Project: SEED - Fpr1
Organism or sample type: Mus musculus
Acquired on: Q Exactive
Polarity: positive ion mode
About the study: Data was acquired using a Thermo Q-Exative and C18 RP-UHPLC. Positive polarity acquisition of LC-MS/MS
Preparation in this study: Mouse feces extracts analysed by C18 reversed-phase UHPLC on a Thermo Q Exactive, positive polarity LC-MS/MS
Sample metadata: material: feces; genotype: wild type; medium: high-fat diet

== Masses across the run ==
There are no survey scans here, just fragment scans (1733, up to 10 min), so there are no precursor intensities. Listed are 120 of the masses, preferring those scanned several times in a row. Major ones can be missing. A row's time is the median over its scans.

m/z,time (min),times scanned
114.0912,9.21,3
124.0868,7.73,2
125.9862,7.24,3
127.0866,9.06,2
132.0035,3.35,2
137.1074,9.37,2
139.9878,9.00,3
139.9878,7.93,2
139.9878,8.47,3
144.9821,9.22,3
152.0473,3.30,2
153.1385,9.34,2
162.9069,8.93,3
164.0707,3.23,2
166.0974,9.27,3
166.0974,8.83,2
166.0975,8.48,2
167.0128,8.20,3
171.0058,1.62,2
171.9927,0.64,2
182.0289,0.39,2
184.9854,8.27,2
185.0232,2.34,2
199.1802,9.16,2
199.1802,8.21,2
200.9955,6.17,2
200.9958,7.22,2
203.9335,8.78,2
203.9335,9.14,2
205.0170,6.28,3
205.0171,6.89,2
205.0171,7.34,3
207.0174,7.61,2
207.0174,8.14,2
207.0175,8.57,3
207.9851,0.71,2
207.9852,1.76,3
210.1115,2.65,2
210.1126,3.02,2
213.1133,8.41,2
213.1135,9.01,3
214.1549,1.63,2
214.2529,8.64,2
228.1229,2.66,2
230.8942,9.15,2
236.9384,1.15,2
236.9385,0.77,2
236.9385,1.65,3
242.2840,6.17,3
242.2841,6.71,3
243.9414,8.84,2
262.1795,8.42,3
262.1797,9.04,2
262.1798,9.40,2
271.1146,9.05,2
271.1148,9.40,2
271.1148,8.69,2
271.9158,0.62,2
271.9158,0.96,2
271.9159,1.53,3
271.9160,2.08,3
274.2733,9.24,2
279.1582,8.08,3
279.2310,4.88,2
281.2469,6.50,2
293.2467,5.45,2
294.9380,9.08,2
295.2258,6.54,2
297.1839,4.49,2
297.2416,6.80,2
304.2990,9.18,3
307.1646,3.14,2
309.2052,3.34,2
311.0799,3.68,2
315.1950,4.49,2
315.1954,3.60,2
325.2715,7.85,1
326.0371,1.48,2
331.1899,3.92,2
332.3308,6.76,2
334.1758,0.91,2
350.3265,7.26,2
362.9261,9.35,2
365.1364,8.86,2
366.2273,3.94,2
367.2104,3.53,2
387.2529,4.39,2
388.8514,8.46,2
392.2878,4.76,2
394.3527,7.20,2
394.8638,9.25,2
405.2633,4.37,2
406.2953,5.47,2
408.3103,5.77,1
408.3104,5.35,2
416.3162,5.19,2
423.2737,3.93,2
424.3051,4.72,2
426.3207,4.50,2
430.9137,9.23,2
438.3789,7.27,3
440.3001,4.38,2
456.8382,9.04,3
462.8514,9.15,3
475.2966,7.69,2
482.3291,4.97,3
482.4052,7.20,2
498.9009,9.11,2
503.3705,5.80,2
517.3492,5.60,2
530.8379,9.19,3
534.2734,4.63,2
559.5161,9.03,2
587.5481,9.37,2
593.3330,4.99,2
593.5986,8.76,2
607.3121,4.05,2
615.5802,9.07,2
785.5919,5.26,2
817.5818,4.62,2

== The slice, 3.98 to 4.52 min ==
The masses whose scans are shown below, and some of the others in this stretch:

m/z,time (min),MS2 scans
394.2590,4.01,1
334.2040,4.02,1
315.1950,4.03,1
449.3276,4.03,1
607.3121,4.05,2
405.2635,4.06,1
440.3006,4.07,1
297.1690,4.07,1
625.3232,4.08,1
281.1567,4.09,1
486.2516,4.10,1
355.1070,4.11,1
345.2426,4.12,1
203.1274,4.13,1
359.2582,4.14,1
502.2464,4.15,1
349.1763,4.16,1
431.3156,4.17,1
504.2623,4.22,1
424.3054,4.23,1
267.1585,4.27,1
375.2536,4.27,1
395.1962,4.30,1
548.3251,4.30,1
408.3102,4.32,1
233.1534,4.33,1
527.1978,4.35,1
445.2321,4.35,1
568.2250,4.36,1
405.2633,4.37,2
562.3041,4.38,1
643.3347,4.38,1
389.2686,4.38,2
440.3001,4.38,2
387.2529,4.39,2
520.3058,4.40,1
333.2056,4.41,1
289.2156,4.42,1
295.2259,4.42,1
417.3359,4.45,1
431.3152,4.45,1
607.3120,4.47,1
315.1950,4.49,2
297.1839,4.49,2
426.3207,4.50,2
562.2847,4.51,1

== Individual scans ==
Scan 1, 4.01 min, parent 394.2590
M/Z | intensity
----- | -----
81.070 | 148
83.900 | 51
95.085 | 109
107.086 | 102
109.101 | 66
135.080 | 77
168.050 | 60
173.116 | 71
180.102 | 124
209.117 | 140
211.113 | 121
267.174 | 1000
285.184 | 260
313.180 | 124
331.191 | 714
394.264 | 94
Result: Ion formula C22H36NO5+; adduct and structure open. Estimated probability 0.96.
Peak formulas, by exact mass: 81.070 C6H9+; 95.085 C7H11+; 107.086 C8H11+; 109.101 C8H13+; 135.080 C9H11O+; 173.116 C9H17O3+; 180.102 C10H14NO2+; 209.117 C12H17O3+ (loss of C10H19NO2); 211.113 C15H15O+; 267.174 C19H23O+; 285.184 C19H25O2+; 313.180 C20H25O3+; 331.191 C20H27O4+

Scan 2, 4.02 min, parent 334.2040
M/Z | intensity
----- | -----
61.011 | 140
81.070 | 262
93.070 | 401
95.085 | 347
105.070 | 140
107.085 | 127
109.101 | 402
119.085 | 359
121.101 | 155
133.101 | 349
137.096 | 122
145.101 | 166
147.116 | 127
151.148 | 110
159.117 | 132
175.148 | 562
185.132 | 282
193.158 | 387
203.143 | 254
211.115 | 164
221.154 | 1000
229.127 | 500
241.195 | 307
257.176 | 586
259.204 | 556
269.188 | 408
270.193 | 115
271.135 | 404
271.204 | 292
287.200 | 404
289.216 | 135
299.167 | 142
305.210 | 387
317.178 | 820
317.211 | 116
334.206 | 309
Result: Likely formula C16H28O4S ([M+NH4]+, ion C16H32NO4S+). Estimated probability 0.77.
Peak formulas, by exact mass: 61.011 C2H5S+; 81.070 C6H9+; 93.070 C7H9+; 95.085 C7H11+; 105.070 C8H9+; 107.085 C8H11+; 109.101 C8H13+; 119.085 C9H11+; 121.101 C9H13+; 133.101 C10H13+; 137.096 C9H13O+; 145.101 C11H13+; 147.116 C11H15+; 151.148 C11H19+ (loss of C5H13NO4S); 159.117 C12H15+; 175.148 C13H19+; 185.132 C14H17+; 193.158 C13H21O+; 203.143 C14H19O+; 221.154 C14H21O2+; 257.176 C14H25O4+ (loss of C2H7NS); 271.135 C14H23O3S+; 299.167 C16H27O3S+ (loss of H2O + NH3); 317.178 C16H29O4S+ (loss of NH3); 334.206 precursor

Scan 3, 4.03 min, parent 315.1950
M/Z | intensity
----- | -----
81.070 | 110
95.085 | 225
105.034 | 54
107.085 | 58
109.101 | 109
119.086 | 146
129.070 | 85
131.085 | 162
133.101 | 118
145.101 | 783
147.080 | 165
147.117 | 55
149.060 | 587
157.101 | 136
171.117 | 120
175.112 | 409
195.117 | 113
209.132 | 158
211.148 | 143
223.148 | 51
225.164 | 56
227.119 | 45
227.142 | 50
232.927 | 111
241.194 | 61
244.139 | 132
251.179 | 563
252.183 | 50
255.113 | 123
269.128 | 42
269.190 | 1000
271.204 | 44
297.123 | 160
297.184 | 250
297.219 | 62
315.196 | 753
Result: Ion formula C20H27O3+; adduct and structure open. Estimated probability 1.00.
Peak formulas, by exact mass: 81.070 C6H9+; 95.085 C7H11+; 105.034 C7H5O+; 107.085 C8H11+; 109.101 C8H13+; 119.086 C9H11+ (loss of C11H16O3); 129.070 C10H9+ (loss of C10H18O3); 131.085 C10H11+ (loss of C10H16O3); 133.101 C10H13+ (loss of C10H14O3); 145.101 C11H13+ (loss of C9H14O3); 147.080 C10H11O+ (loss of C10H16O2); 147.117 C11H15+ (loss of C9H12O3); 149.060 C9H9O2+ (loss of C11H18O); 157.101 C12H13+ (loss of C8H14O3); 171.117 C13H15+ (loss of C7H12O3); 175.112 C12H15O+ (loss of C8H12O2); 195.117 C15H15+ (loss of C5H12O3); 209.132 C16H17+ (loss of C4H10O3); 211.148 C16H19+ (loss of C4H8O3); 223.148 C17H19+ (loss of C3H8O3); 225.164 C17H21+ (loss of C3H6O3); 227.142 C16H19O+ (loss of C4H8O2); 241.194 C18H25+ (loss of C2H2O3); 251.179 C19H23+ (loss of CH2O2 + H2O); 269.190 C19H25O+ (loss of CH2O2); 271.204 C19H27O+ (loss of CO2); 297.184 C20H25O2+ (loss of H2O); 315.196 precursor

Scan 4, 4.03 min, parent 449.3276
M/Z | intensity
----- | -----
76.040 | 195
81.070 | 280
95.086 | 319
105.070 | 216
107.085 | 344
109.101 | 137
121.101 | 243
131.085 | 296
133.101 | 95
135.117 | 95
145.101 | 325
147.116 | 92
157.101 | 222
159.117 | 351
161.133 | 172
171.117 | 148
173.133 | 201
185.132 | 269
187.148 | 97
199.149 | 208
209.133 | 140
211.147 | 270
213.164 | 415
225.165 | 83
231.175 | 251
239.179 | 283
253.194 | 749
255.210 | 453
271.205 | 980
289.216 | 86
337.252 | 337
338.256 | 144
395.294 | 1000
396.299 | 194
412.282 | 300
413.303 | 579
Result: Ion formula C27H45O5+; adduct and structure open. Estimated probability 1.00.
Possible structures (probability): CC(CCC(O)C(C)C1C(O)CC2C3C(O)CC4CC(O)CCC4(C)C3CCC21C)C(=O)O as [M+H-H2O]+ 17%; CC(CCC(O)C(C)C1CCC2C3C(O)CC4CC(O)CCC4(C)C3CC(O)C12C)C(=O)O as [M+H-H2O]+ 9%; CC1CCC(C(C)C2CCC3C4C(O)CC5CC(O)CCC5(C)C4CC(O)C23C)OC1=O as [M+H]+ 3%; CC(CCC(O)C(C)C(=O)O)C1C(O)CC2C3C(O)CC4CC(O)CCC4(C)C3CCC21C as [M+H-H2O]+ 3%; other 68%
Peak formulas, by exact mass: 81.070 C6H9+; 95.086 C7H11+; 105.070 C8H9+; 107.085 C8H11+; 109.101 C8H13+; 121.101 C9H13+; 131.085 C10H11+; 133.101 C10H13+; 135.117 C10H15+; 145.101 C11H13+; 147.116 C11H15+; 157.101 C12H13+; 159.117 C12H15+; 161.133 C12H17+; 171.117 C13H15+; 173.133 C13H17+; 185.132 C14H17+; 187.148 C14H19+; 199.149 C15H19+; 209.133 C16H17+; 211.147 C16H19+; 213.164 C16H21+; 225.165 C17H21+; 231.175 C16H23O+; 239.179 C18H23+; 255.210 C19H27+ (loss of C8H18O5); 271.205 C19H27O+ (loss of C8H18O4); 289.216 C19H29O2+ (loss of C8H16O3); 337.252 C24H33O+; 395.294 C27H39O2+ (loss of 3 H2O)

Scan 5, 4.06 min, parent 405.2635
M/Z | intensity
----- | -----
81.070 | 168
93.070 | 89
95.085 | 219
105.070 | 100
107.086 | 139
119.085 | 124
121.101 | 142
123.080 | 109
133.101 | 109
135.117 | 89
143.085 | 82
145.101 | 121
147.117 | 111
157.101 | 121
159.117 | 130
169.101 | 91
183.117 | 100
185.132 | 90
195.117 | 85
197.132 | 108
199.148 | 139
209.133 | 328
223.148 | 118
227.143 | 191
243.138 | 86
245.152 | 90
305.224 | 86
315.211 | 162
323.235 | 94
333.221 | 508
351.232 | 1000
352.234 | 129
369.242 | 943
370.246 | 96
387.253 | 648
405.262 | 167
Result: Ion formula C24H37O5+; adduct and structure open. Estimated probability 1.00. Class: Steroids and steroid derivatives.
Peak formulas, by exact mass: 81.070 C6H9+; 93.070 C7H9+; 95.085 C7H11+; 105.070 C8H9+; 107.086 C8H11+; 119.085 C9H11+; 121.101 C9H13+; 123.080 C8H11O+; 133.101 C10H13+; 135.117 C10H15+; 143.085 C11H11+; 145.101 C11H13+; 147.117 C11H15+; 157.101 C12H13+; 159.117 C12H15+; 169.101 C13H13+; 183.117 C14H15+; 185.132 C14H17+; 195.117 C15H15+; 197.132 C15H17+; 199.148 C15H19+; 209.133 C16H17+; 227.143 C16H19O+ (loss of C8H18O4); 243.138 C16H19O2+ (loss of C8H18O3); 315.211 C24H27+; 333.221 C24H29O+; 351.232 C24H31O2+ (loss of 3 H2O); 369.242 C24H33O3+ (loss of 2 H2O); 387.253 C24H35O4+ (loss of H2O); 405.262 precursor

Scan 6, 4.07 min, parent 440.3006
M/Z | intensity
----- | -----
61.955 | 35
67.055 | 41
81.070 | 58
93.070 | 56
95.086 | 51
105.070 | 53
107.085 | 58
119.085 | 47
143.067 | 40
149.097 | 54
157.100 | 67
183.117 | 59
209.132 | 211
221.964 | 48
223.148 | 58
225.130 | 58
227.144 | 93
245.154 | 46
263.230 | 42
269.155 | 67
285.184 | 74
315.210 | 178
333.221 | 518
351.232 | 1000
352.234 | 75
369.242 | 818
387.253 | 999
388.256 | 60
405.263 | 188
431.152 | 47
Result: Likely formula C24H38O6 ([M+NH4]+, ion C24H42NO6+). Estimated probability 0.97. Class: Steroids and steroid derivatives.
Possible structures for C24H38O6 [M+NH4]+ (probability): CC(CCC(=O)O)C1CCC2C3C(=O)C(O)C4CC(O)CCC4(C)C3CC(O)C12C 15%; CC(CCC(=O)O)C1CCC2C3C(O)CC4CC(=O)C(O)CC4(C)C3CC(O)C12C 3%; other 82%
Peak formulas, by exact mass: 67.055 C5H7+; 81.070 C6H9+; 93.070 C7H9+; 95.086 C7H11+; 105.070 C8H9+; 107.085 C8H11+; 119.085 C9H11+; 149.097 C10H13O+; 157.100 C12H13+; 183.117 C14H15+; 209.132 C16H17+; 223.148 C17H19+; 227.144 C16H19O+; 351.232 C24H31O2+; 369.242 C24H33O3+; 387.253 C24H35O4+ (loss of 2 H2O + NH3); 405.263 C24H37O5+ (loss of H2O + NH3)

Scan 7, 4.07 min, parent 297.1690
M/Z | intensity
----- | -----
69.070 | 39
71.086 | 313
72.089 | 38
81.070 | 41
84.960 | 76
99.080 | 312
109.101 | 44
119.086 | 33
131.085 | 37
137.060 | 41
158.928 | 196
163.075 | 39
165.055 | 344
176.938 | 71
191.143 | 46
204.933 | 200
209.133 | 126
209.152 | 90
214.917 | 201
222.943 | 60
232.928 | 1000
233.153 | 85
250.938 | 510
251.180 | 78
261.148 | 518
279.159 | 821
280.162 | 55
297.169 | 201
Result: Best ion formula, uncertain: C16H25O5+. The call may need more than this one scan. Estimated probability 0.68.
Peak formulas, by exact mass: 71.086 C5H11+; 81.070 C6H9+; 99.080 C6H11O+ (loss of C10H14O4); 109.101 C8H13+ (loss of C8H12O5); 137.060 C8H9O2+ (loss of C8H16O3); 165.055 C9H9O3+ (loss of C7H16O2); 191.143 C13H19O+ (loss of C3H6O4); 233.153 C15H21O2+ (loss of CH2O2 + H2O); 261.148 C16H21O3+ (loss of 2 H2O); 279.159 C16H23O4+ (loss of H2O); 297.169 precursor

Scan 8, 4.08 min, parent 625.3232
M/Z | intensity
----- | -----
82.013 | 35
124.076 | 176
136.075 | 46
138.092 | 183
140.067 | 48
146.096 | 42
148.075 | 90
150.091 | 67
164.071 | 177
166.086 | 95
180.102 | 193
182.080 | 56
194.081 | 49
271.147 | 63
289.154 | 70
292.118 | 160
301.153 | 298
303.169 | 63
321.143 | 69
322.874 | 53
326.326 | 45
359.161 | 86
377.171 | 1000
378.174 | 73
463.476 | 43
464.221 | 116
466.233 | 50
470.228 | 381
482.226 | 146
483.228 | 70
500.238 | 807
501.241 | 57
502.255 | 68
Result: Likely formula C33H44N4O8 ([M+H]+, ion C33H45N4O8+). Estimated probability 0.95.
Peak formulas, by exact mass: 124.076 C7H10NO+; 138.092 C8H12NO+; 146.096 C10H12N+; 148.075 C9H10NO+; 150.091 C9H12NO+; 164.071 C9H10NO2+; 166.086 C9H12NO2+; 180.102 C10H14NO2+; 194.081 C10H12NO3+; 271.147 C21H19+; 289.154 C16H21N2O3+; 292.118 C15H18NO5+; 301.153 C14H23NO6+•; 359.161 C19H23N2O5+; 377.171 C19H25N2O6+; 464.221 C31H30NO3+; 466.233 C26H32N3O5+ (loss of C7H13NO3); 470.228 C25H32N3O6+ (loss of C8H13NO2); 500.238 C26H34N3O7+ (loss of C7H11NO); 502.255 C26H36N3O7+ (loss of C7H9NO)

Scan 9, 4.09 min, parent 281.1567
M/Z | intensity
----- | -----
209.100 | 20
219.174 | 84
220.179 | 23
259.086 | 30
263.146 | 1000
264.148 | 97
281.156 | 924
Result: Losses from the precursor: H2O to 263.146. Formula candidates: C16H25O2S+, score 0.83. If right, neutral C16H24O2S, [M+H]+. If C16H25O2S+: assigned product ions: 263.146 C16H23OS+, 219.174 C15H23O+.

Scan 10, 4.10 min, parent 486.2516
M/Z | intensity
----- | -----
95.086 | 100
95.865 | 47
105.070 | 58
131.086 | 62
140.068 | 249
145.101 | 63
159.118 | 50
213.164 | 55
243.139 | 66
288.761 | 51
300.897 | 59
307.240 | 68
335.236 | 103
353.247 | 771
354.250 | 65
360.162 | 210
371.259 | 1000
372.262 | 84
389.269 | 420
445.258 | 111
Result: Likely formula C24H36O7S ([M+NH4]+, ion C24H40NO7S+).

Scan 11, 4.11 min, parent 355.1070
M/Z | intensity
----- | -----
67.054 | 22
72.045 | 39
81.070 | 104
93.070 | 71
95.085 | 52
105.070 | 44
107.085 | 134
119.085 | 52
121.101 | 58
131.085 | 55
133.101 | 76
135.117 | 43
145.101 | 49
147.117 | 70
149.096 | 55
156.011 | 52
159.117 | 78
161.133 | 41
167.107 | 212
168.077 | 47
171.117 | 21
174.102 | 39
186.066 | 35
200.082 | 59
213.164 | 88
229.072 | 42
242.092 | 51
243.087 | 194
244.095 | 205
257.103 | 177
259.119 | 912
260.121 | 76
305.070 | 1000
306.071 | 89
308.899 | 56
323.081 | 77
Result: Likely formula C14H18N4O5S ([M+H]+, ion C14H19N4O5S+). Estimated probability 0.84.
Peak formulas, by exact mass: 81.070 C6H9+; 93.070 C7H9+; 95.085 C7H11+; 105.070 C8H9+; 107.085 C8H11+; 119.085 C9H11+; 121.101 C9H13+; 131.085 C10H11+; 133.101 C10H13+; 135.117 C10H15+; 145.101 C11H13+; 147.117 C11H15+; 149.096 C10H13O+; 156.011 C6H6NO2S+ (loss of C8H13N3O3); 159.117 C12H15+ (loss of C2H4N4O5S); 161.133 C12H17+ (loss of C2H2N4O5S); 167.107 C10H15O2+ (loss of C4H4N4O3S); 168.077 C7H10N3O2+ (loss of C7H9NO3S); 200.082 C11H10N3O+ (loss of C3H9NO4S); 229.072 C11H9N4O2+; 242.092 C13H12N3O2+; 243.087 C12H11N4O2+; 244.095 C12H12N4O2+•; 257.103 C13H13N4O2+; 259.119 C13H15N4O2+ (loss of CH4O3S); 305.070 C13H13N4O3S+; 323.081 C13H15N4O4S+ (loss of CH4O)

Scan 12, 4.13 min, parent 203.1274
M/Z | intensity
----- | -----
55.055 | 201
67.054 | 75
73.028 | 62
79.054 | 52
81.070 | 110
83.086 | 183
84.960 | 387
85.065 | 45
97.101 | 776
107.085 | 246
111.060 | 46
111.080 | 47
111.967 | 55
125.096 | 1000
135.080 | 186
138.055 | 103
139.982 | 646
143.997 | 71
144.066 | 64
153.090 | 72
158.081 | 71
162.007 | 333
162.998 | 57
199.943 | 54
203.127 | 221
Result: [M+H]+ of C10H18O4; a weak lead is COC(=O)CCCCCCCC(=O)O or something close to it. Estimated probability 0.51.
Possible structures for C10H18O4 [M+H]+ (probability): COC(=O)CCCCCCCC(=O)O 39%; Sebacic acid, O=C(O)CCCCCCCCC(=O)O 16%; other 45%
Peak formulas, by exact mass: 55.055 C4H7+ (loss of C6H12O4); 67.054 C5H7+ (loss of C5H12O4); 73.028 C3H5O2+ (loss of C7H14O2); 79.054 C6H7+; 81.070 C6H9+ (loss of C4H10O4); 83.086 C6H11+ (loss of C4H8O4); 85.065 C5H9O+ (loss of C5H10O3); 97.101 C7H13+ (loss of C3H6O4); 107.085 C8H11+; 111.080 C7H11O+ (loss of C3H8O3); 125.096 C8H13O+ (loss of C2H6O3); 135.080 C9H11O+; 153.090 C9H13O2+; 203.127 precursor

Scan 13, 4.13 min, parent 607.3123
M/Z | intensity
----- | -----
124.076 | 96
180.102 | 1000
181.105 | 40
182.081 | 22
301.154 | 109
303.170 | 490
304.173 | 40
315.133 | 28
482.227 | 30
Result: Best ion formula, uncertain: C33H43N4O7+. Estimated probability 0.89. Class: Tetrapyrroles and derivatives.
Peak formulas, by exact mass: 124.076 C7H10NO+; 180.102 C10H14NO2+; 301.154 C17H21N2O3+; 303.170 C17H23N2O3+

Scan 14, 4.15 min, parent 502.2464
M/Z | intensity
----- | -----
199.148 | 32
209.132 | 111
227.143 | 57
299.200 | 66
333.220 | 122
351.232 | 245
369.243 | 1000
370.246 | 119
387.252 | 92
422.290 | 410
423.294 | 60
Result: Ion formula C24H40NO8S+; adduct and structure open.

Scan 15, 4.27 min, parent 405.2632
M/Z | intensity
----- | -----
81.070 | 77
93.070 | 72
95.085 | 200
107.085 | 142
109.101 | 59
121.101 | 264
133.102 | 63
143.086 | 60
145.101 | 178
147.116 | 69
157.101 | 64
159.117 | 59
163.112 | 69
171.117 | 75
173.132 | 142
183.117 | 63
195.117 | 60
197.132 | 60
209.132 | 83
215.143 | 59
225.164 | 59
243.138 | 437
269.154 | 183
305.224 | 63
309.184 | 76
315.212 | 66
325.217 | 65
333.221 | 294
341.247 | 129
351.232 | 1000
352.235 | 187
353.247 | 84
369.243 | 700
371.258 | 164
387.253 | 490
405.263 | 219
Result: Likely formula C24H36O5 ([M+H]+, ion C24H37O5+). Estimated probability 0.83.
Possible structures for C24H36O5 [M+H]+ (probability): 12alpha-hydroxy-3,7-diketocholanic acid, CC(CCC(=O)O)C1CCC2C3C(=O)CC4CC(=O)CCC4(C)C3CC(O)C12C 15%; 3alpha,12alpha-Dihydroxy-6-oxo-5beta-chol-7-en-24-oic Acid, CC(CCC(=O)O)C1CCC2C3=CC(=O)C4CC(O)CCC4(C)C3CC(O)C21C 9%; 6,7-diketolithocholic acid, CC(CCC(=O)O)C1CCC2C3C(=O)C(=O)C4CC(O)CCC4(C)C3CCC12C 4%; 3alpha-Hydroxy-1,7-dioxo-5beta-cholan-24-oic Acid, CC(CCC(=O)O)C1CCC2C3C(=O)CC4CC(O)CC(=O)C4(C)C3CCC12C 4%; 2beta,3beta-Dihydroxy-6-oxo-5alpha-chol-7-en-24-oic acid, CC(CCC(=O)O)C1CCC2C3=CC(=O)C4CC(O)C(O)CC4(C)C3CCC21C 3%; other 65%
Peak formulas, by exact mass: 81.070 C6H9+; 93.070 C7H9+; 95.085 C7H11+; 107.085 C8H11+; 109.101 C8H13+; 121.101 C9H13+; 133.102 C10H13+; 143.086 C11H11+; 145.101 C11H13+; 147.116 C11H15+; 157.101 C12H13+; 159.117 C12H15+; 163.112 C11H15O+; 171.117 C13H15+; 173.132 C13H17+; 183.117 C14H15+; 195.117 C15H15+; 197.132 C15H17+; 209.132 C16H17+; 215.143 C15H19O+ (loss of C9H18O4); 225.164 C17H21+ (loss of C7H16O5); 243.138 C16H19O2+ (loss of C8H18O3); 309.184 C21H25O2+; 315.212 C24H27+; 325.217 C22H29O2+; 333.221 C24H29O+; 341.247 C23H33O2+ (loss of CH2O2 + H2O); 351.232 C24H31O2+ (loss of 3 H2O); 369.243 C24H33O3+ (loss of 2 H2O); 387.253 C24H35O4+ (loss of H2O); 405.263 precursor

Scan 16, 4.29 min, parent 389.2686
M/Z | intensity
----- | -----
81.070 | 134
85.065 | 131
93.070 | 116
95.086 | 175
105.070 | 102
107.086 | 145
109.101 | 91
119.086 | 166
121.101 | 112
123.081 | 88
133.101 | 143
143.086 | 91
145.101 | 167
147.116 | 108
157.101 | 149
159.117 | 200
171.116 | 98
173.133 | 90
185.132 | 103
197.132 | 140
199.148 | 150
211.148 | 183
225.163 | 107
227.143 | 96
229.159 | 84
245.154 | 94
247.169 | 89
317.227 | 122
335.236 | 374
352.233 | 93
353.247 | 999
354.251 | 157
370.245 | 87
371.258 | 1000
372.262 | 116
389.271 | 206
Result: Ion formula C24H37O4+; adduct and structure open. May be an in-source fragment. Estimated probability 1.00.
Peak formulas, by exact mass: 81.070 C6H9+; 85.065 C5H9O+; 93.070 C7H9+; 95.086 C7H11+; 105.070 C8H9+; 107.086 C8H11+; 109.101 C8H13+; 119.086 C9H11+; 121.101 C9H13+; 123.081 C8H11O+; 133.101 C10H13+; 143.086 C11H11+; 145.101 C11H13+; 147.116 C11H15+; 157.101 C12H13+; 159.117 C12H15+; 171.116 C13H15+; 173.133 C13H17+; 185.132 C14H17+; 197.132 C15H17+ (loss of C9H20O4); 199.148 C15H19+ (loss of C9H18O4); 211.148 C16H19+ (loss of C8H18O4); 225.163 C17H21+ (loss of C7H16O4); 227.143 C16H19O+ (loss of C8H18O3); 229.159 C16H21O+ (loss of C8H16O3); 245.154 C16H21O2+ (loss of C8H16O2); 247.169 C16H23O2+ (loss of C8H14O2); 317.227 C24H29+; 335.236 C24H31O+ (loss of 3 H2O); 353.247 C24H33O2+ (loss of 2 H2O); 371.258 C24H35O3+ (loss of H2O); 389.271 precursor

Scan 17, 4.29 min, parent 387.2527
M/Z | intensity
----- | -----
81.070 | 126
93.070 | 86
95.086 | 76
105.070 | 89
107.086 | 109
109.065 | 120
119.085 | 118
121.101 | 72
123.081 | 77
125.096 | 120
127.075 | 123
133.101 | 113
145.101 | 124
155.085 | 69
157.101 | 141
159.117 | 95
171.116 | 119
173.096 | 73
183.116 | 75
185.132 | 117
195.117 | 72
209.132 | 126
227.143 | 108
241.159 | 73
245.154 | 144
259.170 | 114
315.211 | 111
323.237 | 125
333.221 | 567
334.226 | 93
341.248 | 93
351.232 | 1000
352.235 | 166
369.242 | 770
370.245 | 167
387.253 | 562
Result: Elutes with scan 15, and together they fit one molecule, C24H36O5, as [M+H]+ there and [M+H-H2O]+ here. The ion is then C24H35O4+.
Peak formulas, by exact mass: 93.070 C7H9+; 95.086 C7H11+; 105.070 C8H9+; 107.086 C8H11+; 119.085 C9H11+; 133.101 C10H13+; 145.101 C11H13+; 155.085 C12H11+; 157.101 C12H13+; 159.117 C12H15+; 171.116 C13H15+; 173.096 C12H13O+; 183.116 C14H15+; 185.132 C14H17+; 195.117 C15H15+ (loss of C9H20O4); 209.132 C16H17+ (loss of C8H18O4); 227.143 C16H19O+ (loss of C8H16O3); 241.159 C17H21O+ (loss of C7H14O3); 245.154 C16H21O2+ (loss of C8H14O2); 259.170 C17H23O2+ (loss of C7H12O2); 315.211 C24H27+; 323.237 C23H31O+ (loss of CH2O2 + H2O); 333.221 C24H29O+ (loss of 3 H2O); 351.232 C24H31O2+ (loss of 2 H2O); 369.242 C24H33O3+ (loss of H2O); 387.253 precursor

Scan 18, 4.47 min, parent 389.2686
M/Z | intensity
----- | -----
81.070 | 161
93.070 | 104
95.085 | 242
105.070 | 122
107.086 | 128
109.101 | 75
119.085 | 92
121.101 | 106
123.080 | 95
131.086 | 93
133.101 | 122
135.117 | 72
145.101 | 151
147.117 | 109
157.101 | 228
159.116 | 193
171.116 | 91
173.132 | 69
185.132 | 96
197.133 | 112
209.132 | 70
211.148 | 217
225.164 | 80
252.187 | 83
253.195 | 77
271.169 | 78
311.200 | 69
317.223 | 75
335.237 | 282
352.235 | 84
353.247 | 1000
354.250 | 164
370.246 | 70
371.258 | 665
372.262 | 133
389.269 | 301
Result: Ion formula C24H37O4+; adduct and structure open. May be an in-source fragment. Estimated probability 1.00.
Peak formulas, by exact mass: 81.070 C6H9+; 93.070 C7H9+; 95.085 C7H11+; 105.070 C8H9+; 107.086 C8H11+; 109.101 C8H13+; 119.085 C9H11+; 121.101 C9H13+; 123.080 C8H11O+; 131.086 C10H11+; 133.101 C10H13+; 135.117 C10H15+; 145.101 C11H13+; 147.117 C11H15+; 157.101 C12H13+; 159.116 C12H15+; 171.116 C13H15+; 173.132 C13H17+; 185.132 C14H17+; 197.133 C15H17+ (loss of C9H20O4); 209.132 C16H17+; 211.148 C16H19+ (loss of C8H18O4); 225.164 C17H21+ (loss of C7H16O4); 253.195 C19H25+ (loss of C5H12O4); 271.169 C18H23O2+ (loss of C6H14O2); 311.200 C21H27O2+; 335.237 C24H31O+ (loss of 3 H2O); 353.247 C24H33O2+ (loss of 2 H2O); 371.258 C24H35O3+ (loss of H2O); 389.269 precursor

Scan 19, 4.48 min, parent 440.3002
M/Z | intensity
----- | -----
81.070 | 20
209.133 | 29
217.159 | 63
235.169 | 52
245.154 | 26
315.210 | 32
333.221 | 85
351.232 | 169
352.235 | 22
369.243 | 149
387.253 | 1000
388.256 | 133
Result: Likely formula C24H38O6 ([M+NH4]+, ion C24H42NO6+). Estimated probability 0.97.
Possible structures for C24H38O6 [M+NH4]+ (probability): CC(CCC(=O)O)C1CCC2C3C(O)CC4CC(O)CCC4(C)C3C(=O)C(O)C12C 10%; CC(CCC(=O)O)C1CCC2C3C(=O)C(O)C4CC(O)CCC4(C)C3CC(O)C12C 8%; Monoketocholic acid, CC(CCC(=O)O)C1CCC2C3C(O)CC4CC(O)CC(=O)C4(C)C3CC(O)C12C 4%; CC(CCC(=O)O)C1CCC2C3C(O)CC4CC(=O)C(O)CC4(C)C3CC(O)C12C 3%; other 75%
Peak formulas, by exact mass: 217.159 C15H21O+; 235.169 C15H23O2+; 351.232 C24H31O2+; 369.243 C24H33O3+; 387.253 C24H35O4+ (loss of 2 H2O + NH3)

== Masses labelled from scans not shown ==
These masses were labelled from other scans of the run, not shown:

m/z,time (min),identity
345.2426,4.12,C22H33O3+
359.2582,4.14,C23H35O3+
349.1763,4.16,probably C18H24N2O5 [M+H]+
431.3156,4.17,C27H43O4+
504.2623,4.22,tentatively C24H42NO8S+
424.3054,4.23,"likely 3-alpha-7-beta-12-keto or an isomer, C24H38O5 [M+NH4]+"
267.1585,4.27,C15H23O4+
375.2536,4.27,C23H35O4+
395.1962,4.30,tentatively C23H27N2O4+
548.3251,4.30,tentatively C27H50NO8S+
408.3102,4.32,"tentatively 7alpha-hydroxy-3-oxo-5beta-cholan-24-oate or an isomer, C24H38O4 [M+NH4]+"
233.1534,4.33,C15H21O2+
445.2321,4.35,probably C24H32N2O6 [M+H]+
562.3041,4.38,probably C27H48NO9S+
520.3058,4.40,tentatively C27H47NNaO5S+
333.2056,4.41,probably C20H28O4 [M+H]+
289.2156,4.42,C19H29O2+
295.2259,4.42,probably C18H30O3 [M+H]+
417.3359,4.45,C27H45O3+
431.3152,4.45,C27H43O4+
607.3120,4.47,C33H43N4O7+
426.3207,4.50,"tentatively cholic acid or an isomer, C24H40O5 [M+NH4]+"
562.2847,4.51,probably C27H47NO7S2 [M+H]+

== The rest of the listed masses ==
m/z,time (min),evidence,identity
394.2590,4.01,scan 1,C22H36NO5+
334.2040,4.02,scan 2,probably C16H28O4S [M+NH4]+
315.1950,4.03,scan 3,C20H27O3+
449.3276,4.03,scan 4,C27H45O5+
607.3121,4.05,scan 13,tentatively C33H43N4O7+
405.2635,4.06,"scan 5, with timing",probably [M+H-H2O]+ of the molecule that gives 440.3006 (C24H38O6)
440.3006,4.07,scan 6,probably C24H38O6 [M+NH4]+
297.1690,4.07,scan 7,tentatively C16H25O5+
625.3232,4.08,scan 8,probably C33H44N4O8 [M+H]+
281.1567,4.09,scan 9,unknown
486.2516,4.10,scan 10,probably C24H36O7S [M+NH4]+
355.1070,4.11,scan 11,probably C14H18N4O5S [M+H]+
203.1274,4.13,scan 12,"tentatively COC(=O)CCCCCCCC(=O)O or an isomer, C10H18O4 [M+H]+"
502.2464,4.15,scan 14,probably C24H40NO8S+
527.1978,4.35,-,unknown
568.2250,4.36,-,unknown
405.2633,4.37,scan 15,probably C24H36O5 [M+H]+
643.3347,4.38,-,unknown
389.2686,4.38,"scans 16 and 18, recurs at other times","C24H37O4+ (perhaps background, or a peak's tail)"
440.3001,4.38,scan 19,probably C24H38O6 [M+NH4]+
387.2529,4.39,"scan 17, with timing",probably [M+H-H2O]+ of the molecule that gives 405.2633 (C24H36O5)
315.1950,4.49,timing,probably [M+H-H2O]+ of the molecule that gives 333.2056 (C20H28O4)
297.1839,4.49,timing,probably [M+H-2H2O]+ of the molecule that gives 333.2056 (C20H28O4)

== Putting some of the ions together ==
- At 4.07 min, 2 masses probably come from one molecule, C24H38O6: 440.3006 [M+NH4]+ and 405.2635 [M+H-H2O]+.
- At 4.37 min, 2 masses probably come from one molecule, C24H36O5: 405.2633 [M+H]+ and 387.2529 [M+H-H2O]+.
- At 4.41 min, 3 masses probably come from one molecule, C20H28O4: 333.2056 [M+H]+, 315.1950 [M+H-H2O]+ and 297.1839 [M+H-2H2O]+.